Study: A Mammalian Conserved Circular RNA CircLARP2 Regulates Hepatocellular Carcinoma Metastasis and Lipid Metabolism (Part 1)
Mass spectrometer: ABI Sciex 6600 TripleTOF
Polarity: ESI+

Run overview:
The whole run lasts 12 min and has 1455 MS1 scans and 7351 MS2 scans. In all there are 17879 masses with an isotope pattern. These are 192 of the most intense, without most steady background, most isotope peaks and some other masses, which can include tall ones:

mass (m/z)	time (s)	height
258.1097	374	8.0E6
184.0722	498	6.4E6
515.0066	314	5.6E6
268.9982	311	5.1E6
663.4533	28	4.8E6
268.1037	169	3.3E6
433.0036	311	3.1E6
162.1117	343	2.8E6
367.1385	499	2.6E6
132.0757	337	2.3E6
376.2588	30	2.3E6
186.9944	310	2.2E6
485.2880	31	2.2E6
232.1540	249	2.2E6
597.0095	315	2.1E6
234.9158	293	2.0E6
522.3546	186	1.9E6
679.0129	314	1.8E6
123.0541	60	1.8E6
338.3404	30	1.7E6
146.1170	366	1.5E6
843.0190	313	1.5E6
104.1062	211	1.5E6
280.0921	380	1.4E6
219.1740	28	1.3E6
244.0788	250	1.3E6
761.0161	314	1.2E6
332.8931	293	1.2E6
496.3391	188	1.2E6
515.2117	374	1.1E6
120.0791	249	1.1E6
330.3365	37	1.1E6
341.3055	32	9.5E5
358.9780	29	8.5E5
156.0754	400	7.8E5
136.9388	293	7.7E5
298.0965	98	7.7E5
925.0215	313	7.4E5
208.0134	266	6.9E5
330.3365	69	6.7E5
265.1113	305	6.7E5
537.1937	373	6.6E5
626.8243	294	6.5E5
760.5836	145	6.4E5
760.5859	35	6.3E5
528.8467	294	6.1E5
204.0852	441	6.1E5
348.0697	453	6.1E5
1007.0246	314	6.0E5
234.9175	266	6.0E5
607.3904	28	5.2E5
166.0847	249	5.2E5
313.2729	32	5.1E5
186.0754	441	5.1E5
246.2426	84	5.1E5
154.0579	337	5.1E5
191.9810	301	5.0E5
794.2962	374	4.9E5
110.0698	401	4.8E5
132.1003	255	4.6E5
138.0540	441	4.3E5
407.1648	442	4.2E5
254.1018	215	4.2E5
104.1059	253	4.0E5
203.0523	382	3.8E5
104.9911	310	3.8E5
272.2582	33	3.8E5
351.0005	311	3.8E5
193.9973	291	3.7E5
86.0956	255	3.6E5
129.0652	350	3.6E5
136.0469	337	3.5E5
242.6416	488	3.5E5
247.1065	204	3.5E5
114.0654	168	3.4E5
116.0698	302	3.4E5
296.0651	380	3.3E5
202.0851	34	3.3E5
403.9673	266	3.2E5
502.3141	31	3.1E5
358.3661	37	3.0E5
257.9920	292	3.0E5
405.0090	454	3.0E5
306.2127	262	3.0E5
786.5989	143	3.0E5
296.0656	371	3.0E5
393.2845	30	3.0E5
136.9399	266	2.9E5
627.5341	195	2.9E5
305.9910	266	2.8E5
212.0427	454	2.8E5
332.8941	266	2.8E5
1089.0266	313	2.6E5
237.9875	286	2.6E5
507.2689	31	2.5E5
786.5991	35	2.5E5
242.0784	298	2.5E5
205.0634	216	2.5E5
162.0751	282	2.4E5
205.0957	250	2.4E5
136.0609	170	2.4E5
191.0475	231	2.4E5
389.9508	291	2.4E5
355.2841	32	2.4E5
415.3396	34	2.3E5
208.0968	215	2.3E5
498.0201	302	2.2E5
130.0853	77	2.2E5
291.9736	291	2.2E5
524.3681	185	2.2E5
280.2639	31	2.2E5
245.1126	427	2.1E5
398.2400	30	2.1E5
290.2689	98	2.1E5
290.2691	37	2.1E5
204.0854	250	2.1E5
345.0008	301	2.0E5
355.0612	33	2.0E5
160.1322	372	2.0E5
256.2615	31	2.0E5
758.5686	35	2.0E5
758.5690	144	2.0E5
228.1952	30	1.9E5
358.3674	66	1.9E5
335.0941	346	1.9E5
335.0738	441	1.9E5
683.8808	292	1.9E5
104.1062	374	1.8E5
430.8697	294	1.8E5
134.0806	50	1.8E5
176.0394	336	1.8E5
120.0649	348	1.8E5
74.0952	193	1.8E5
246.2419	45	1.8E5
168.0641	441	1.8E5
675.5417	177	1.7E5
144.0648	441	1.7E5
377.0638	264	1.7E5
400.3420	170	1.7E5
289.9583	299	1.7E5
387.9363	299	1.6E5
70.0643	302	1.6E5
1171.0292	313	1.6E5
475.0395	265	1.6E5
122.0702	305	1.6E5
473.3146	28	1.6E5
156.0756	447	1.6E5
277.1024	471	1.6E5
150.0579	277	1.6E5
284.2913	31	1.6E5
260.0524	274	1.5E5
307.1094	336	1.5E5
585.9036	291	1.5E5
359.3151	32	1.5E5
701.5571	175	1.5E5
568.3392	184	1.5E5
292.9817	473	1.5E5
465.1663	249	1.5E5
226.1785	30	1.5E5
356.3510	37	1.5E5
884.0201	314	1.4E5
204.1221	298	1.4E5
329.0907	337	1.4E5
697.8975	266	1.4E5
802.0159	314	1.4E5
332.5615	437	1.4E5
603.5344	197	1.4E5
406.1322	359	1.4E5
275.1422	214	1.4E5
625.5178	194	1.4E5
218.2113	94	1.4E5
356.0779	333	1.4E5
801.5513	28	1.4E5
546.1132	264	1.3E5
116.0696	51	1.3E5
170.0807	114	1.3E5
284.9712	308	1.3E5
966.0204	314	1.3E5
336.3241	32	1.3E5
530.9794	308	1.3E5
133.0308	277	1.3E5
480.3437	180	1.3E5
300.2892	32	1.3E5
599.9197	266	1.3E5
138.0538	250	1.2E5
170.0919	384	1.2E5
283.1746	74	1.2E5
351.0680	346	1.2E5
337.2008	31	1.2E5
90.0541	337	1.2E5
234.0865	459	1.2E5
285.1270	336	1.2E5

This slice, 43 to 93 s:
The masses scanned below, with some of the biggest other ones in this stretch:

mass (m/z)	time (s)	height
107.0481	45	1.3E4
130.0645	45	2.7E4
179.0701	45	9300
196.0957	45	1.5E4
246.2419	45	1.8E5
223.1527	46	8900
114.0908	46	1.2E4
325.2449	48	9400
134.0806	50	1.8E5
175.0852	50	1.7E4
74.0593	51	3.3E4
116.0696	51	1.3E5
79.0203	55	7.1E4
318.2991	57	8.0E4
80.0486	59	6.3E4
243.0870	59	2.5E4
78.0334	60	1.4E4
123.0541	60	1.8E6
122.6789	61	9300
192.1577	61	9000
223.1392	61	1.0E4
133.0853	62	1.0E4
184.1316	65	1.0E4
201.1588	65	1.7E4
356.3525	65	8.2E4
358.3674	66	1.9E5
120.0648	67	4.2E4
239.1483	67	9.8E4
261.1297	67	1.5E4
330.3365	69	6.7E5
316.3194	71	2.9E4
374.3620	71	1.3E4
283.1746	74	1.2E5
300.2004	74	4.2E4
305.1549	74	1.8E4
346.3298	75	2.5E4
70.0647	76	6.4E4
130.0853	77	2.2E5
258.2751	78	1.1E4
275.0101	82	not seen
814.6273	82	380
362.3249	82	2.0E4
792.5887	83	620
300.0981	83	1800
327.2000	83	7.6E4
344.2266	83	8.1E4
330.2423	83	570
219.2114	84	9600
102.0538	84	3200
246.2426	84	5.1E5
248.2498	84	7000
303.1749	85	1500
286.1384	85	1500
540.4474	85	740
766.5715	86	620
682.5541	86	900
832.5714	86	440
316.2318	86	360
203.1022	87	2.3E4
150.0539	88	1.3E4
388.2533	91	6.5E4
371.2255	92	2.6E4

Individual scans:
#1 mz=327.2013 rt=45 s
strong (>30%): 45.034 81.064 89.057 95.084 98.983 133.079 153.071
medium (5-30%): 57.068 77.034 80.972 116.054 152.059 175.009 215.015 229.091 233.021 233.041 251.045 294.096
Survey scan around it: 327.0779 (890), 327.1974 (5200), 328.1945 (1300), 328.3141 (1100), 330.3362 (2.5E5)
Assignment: Ion formula C14H31O8+; adduct and structure open. A better scan would help confirm this. Much of the strong signal is not assigned to this ion.

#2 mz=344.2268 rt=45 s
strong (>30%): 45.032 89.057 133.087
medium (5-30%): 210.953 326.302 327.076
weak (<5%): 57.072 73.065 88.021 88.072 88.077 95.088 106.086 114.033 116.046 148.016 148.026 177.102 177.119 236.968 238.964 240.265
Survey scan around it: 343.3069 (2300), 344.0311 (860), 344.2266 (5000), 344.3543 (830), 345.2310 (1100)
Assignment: Ion formula C14H34NO8+; adduct and structure open. A better scan would help confirm this.

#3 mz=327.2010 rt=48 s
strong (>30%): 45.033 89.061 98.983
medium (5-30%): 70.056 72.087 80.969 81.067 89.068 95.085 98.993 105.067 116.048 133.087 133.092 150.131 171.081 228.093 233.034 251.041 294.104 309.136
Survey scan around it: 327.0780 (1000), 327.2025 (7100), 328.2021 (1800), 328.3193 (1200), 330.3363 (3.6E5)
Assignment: Ion formula C14H31O8+; adduct and structure open. A better scan would help confirm this. Much of the strong signal is not assigned to this ion.

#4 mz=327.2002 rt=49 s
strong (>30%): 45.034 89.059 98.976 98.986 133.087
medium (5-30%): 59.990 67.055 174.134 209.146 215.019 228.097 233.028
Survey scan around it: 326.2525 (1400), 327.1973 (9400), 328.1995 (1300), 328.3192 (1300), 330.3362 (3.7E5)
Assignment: Ion formula probably C14H31O8+. Another ion of the same compound would help confirm this.

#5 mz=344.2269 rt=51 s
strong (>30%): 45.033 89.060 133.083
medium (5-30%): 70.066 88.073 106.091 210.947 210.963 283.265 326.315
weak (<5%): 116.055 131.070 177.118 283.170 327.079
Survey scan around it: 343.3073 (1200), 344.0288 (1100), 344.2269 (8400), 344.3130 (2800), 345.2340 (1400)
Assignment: heptaethylene glycol, OCCOCCOCCOCCOCCOCCOCCO; C14H30O8, [M+NH4]+. No standard was run. Estimated probability 0.91. Likely class: Organooxygen compounds. A better scan would help confirm this.
Chance of each structure for C14H30O8 [M+NH4]+:
- heptaethylene glycol, OCCOCCOCCOCCOCCOCCOCCO, p=91%
- none of these, p=9%
Peaks:
- 131.070 = C6H11O3+
- 89.060 = C4H9O2+
- 45.033 = C2H5O+

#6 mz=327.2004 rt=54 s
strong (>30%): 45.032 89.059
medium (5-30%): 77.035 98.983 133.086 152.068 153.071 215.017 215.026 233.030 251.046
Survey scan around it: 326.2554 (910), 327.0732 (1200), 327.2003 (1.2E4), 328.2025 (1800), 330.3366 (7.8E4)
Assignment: Tentatively heptaethylene glycol, OCCOCCOCCOCCOCCOCCOCCO (C14H30O8, [M+H]+). Another ion of the same compound would help confirm this. Estimated probability 0.52.
Peaks:
- 153.071 = C12H9+
- 133.086 = C6H13O3+
- 89.059 = C4H9O2+
- 45.032 = C2H5O+

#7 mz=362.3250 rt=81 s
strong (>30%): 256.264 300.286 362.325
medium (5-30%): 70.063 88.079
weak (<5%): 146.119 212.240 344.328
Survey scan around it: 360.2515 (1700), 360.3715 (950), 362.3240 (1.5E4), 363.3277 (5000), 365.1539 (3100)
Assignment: Ion formula C20H44NO4+; adduct and structure open. A better scan would help confirm this.

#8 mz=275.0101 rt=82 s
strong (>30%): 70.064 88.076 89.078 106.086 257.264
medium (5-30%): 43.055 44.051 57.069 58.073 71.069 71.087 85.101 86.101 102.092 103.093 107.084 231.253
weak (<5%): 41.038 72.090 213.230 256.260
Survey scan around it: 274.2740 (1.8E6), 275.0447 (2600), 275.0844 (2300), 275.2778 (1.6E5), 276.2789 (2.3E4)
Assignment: Small ions: 71.087 C5H11+, 70.064 C4H8N+, 57.069 C4H9+, 43.055 C3H7+.

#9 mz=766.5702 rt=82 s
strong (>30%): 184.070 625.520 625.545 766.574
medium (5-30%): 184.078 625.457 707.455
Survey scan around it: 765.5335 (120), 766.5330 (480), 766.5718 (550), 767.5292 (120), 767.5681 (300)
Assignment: Ion formula probably C44H81NO7P+. A better scan would help confirm this. Estimated probability 0.79.
Peaks:
- 766.574 = C44H81NO7P+ (precursor)
- 625.457 = C36H66O6P+

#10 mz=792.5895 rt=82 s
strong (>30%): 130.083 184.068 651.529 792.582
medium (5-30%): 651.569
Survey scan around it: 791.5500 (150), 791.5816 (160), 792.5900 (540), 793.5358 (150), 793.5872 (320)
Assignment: Ion formula probably C46H83NO7P+.

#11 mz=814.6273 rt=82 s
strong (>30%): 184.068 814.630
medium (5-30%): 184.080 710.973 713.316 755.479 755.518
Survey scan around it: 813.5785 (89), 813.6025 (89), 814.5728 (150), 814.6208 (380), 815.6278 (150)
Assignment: Ion formula probably C46H89NO8P+.

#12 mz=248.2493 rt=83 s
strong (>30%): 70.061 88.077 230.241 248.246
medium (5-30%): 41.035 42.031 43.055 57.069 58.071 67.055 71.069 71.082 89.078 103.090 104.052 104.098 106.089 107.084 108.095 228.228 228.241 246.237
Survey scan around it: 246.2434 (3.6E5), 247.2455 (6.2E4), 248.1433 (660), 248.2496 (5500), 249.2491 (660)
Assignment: Ion formula probably C14H32NO2+. The selected precursor is its M+2 isotope peak.

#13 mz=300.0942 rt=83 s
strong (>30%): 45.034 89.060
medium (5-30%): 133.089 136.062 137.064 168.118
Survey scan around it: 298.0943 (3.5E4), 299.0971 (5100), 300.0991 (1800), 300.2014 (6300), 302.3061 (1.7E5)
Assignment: Small ions: 89.060 C4H9O2+, 45.034 C2H5O+.

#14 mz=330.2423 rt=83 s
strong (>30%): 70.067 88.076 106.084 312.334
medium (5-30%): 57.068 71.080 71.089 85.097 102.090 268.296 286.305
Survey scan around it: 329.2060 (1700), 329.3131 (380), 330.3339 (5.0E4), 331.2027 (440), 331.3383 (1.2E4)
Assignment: Small ions: 88.076 C4H10NO+, 57.068 C4H9+. The spectrum may be mixed.

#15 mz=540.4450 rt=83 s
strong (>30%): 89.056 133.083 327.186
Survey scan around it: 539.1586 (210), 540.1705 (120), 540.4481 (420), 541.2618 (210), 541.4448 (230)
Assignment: Ion formula probably C28H62NO8+. Much of the strong signal is not assigned to this ion.

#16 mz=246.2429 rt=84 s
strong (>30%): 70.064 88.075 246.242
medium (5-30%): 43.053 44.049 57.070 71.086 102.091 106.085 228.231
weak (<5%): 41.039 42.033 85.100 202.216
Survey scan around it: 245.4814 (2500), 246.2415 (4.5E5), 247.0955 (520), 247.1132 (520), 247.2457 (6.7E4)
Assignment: Ion formula C14H32NO2+; adduct and structure open. Estimated probability 1.00.
Peaks:
- 246.242 = C14H32NO2+ (precursor)
- 228.231 = C14H30NO+
- 202.216 = C12H28NO+
- 85.100 = C6H13+
- 71.086 = C5H11+
- 57.070 = C4H9+
- 43.053 = C3H7+
- 41.039 = C3H5+

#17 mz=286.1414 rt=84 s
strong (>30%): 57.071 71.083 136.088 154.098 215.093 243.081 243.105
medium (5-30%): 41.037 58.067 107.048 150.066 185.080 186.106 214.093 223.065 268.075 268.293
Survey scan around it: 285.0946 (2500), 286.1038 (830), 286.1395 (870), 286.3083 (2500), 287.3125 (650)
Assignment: Neutral losses: C5H8O4 to 154.098. Small ions: 57.071 C4H9+, 41.037 C3H5+. The spectrum may be mixed.

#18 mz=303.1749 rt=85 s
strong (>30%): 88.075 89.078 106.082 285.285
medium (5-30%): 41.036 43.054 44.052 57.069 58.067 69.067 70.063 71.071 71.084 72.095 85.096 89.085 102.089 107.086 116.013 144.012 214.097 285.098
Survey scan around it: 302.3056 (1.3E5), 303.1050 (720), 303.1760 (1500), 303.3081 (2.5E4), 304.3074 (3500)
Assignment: Small ions: 88.075 C4H10NO+, 71.084 C5H11+, 57.069 C4H9+, 43.054 C3H7+. The spectrum may be mixed.

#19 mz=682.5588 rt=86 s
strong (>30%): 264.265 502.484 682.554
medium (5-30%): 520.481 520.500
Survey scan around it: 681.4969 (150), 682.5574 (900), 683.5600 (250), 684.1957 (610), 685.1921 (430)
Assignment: Ion formula probably C40H76NO7+. Estimated probability 0.86.
Peaks:
- 682.554 = C40H76NO7+ (precursor)
- 502.484 = C30H64NO4+

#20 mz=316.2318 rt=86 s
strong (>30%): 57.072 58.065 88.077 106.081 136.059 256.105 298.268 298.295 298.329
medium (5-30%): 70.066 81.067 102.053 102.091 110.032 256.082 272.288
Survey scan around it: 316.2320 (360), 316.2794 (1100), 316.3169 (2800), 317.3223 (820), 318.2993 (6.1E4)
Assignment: Small ions: 70.066 C4H8N+, 58.065 C3H8N+. The spectrum may be mixed.

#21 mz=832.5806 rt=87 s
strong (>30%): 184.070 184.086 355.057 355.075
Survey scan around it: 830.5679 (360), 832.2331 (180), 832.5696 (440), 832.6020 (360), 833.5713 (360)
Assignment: Ion formula probably C48H83NO8P+.

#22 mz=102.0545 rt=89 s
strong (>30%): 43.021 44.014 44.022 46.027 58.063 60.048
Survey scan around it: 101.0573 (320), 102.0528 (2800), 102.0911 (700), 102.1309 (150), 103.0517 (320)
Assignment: Ion formula probably C4H8NO2+. A better scan would help confirm this. Much of the strong signal is not assigned to this ion.

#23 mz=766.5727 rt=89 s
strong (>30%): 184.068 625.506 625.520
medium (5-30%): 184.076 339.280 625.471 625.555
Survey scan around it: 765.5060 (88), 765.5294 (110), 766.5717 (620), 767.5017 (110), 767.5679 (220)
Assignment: Ion formula probably C44H81NO7P+. Estimated probability 0.80. Likely class: Glycerophospholipids.
Peaks:
- 625.555 = C42H73O3+
- 184.076 = C12H10NO+

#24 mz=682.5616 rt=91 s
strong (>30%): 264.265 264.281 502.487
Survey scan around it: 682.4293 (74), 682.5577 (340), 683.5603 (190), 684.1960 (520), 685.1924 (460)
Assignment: Ion formula C40H76NO7+; adduct and structure open. A better scan would help confirm this.

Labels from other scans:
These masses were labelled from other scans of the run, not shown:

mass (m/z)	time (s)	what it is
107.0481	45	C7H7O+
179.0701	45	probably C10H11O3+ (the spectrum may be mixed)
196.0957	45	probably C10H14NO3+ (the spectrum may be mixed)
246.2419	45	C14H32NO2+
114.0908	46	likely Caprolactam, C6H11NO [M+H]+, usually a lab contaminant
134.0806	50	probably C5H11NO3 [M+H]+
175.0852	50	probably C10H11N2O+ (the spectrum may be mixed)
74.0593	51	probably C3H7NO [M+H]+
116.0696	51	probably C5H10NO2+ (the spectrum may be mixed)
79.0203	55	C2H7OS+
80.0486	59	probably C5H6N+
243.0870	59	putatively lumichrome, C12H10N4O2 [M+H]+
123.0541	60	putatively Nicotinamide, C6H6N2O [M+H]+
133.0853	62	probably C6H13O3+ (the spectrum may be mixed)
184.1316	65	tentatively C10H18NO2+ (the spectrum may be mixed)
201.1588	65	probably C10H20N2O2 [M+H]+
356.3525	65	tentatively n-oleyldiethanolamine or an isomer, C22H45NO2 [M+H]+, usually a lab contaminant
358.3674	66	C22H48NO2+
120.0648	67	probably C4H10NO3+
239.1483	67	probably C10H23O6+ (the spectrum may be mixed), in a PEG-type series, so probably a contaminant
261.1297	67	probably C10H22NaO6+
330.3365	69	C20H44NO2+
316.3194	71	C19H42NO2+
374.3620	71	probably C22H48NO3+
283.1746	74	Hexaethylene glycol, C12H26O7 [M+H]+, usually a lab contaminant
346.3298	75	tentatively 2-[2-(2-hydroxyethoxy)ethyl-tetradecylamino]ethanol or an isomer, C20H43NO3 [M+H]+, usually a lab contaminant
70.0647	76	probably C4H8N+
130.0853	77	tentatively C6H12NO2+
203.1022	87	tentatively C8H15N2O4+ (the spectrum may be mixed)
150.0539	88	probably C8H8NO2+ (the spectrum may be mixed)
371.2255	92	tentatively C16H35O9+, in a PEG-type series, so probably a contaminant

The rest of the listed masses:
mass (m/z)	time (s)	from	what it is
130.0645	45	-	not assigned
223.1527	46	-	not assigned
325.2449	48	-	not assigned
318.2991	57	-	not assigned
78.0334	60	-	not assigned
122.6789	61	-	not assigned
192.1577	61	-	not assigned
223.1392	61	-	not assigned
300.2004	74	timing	probably [M+NH4]+ of the molecule that gives 283.1746 (Hexaethylene glycol), usually a lab contaminant
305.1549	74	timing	probably [M+Na]+ of the molecule that gives 283.1746 (Hexaethylene glycol), usually a lab contaminant
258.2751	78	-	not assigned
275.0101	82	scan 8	not assigned
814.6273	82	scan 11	tentatively C46H89NO8P+
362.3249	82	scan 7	probably C20H44NO4+
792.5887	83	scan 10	tentatively C46H83NO7P+
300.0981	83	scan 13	not assigned
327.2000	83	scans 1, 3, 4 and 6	tentatively heptaethylene glycol, C14H30O8 [M+H]+, usually a lab contaminant
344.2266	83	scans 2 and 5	likely heptaethylene glycol, C14H30O8 [M+NH4]+, usually a lab contaminant
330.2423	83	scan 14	not assigned
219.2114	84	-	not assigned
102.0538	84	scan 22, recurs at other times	tentatively C4H8NO2+ (the spectrum may be mixed) (perhaps background, or a peak's tail)
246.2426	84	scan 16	C14H32NO2+
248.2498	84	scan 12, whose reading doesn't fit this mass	not assigned
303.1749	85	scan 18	not assigned
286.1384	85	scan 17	not assigned
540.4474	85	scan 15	tentatively C28H62NO8+ (the spectrum may be mixed)
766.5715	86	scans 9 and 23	tentatively C44H81NO7P+
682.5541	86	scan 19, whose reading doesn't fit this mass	not assigned
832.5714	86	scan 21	tentatively C48H83NO8P+
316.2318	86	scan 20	not assigned
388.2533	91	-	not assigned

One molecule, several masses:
- At 74 s, 3 masses probably come from one molecule, Hexaethylene glycol (C12H26O7), usually a lab contaminant: 283.1746 [M+H]+, 305.1549 [M+Na]+ and 300.2004 [M+NH4]+.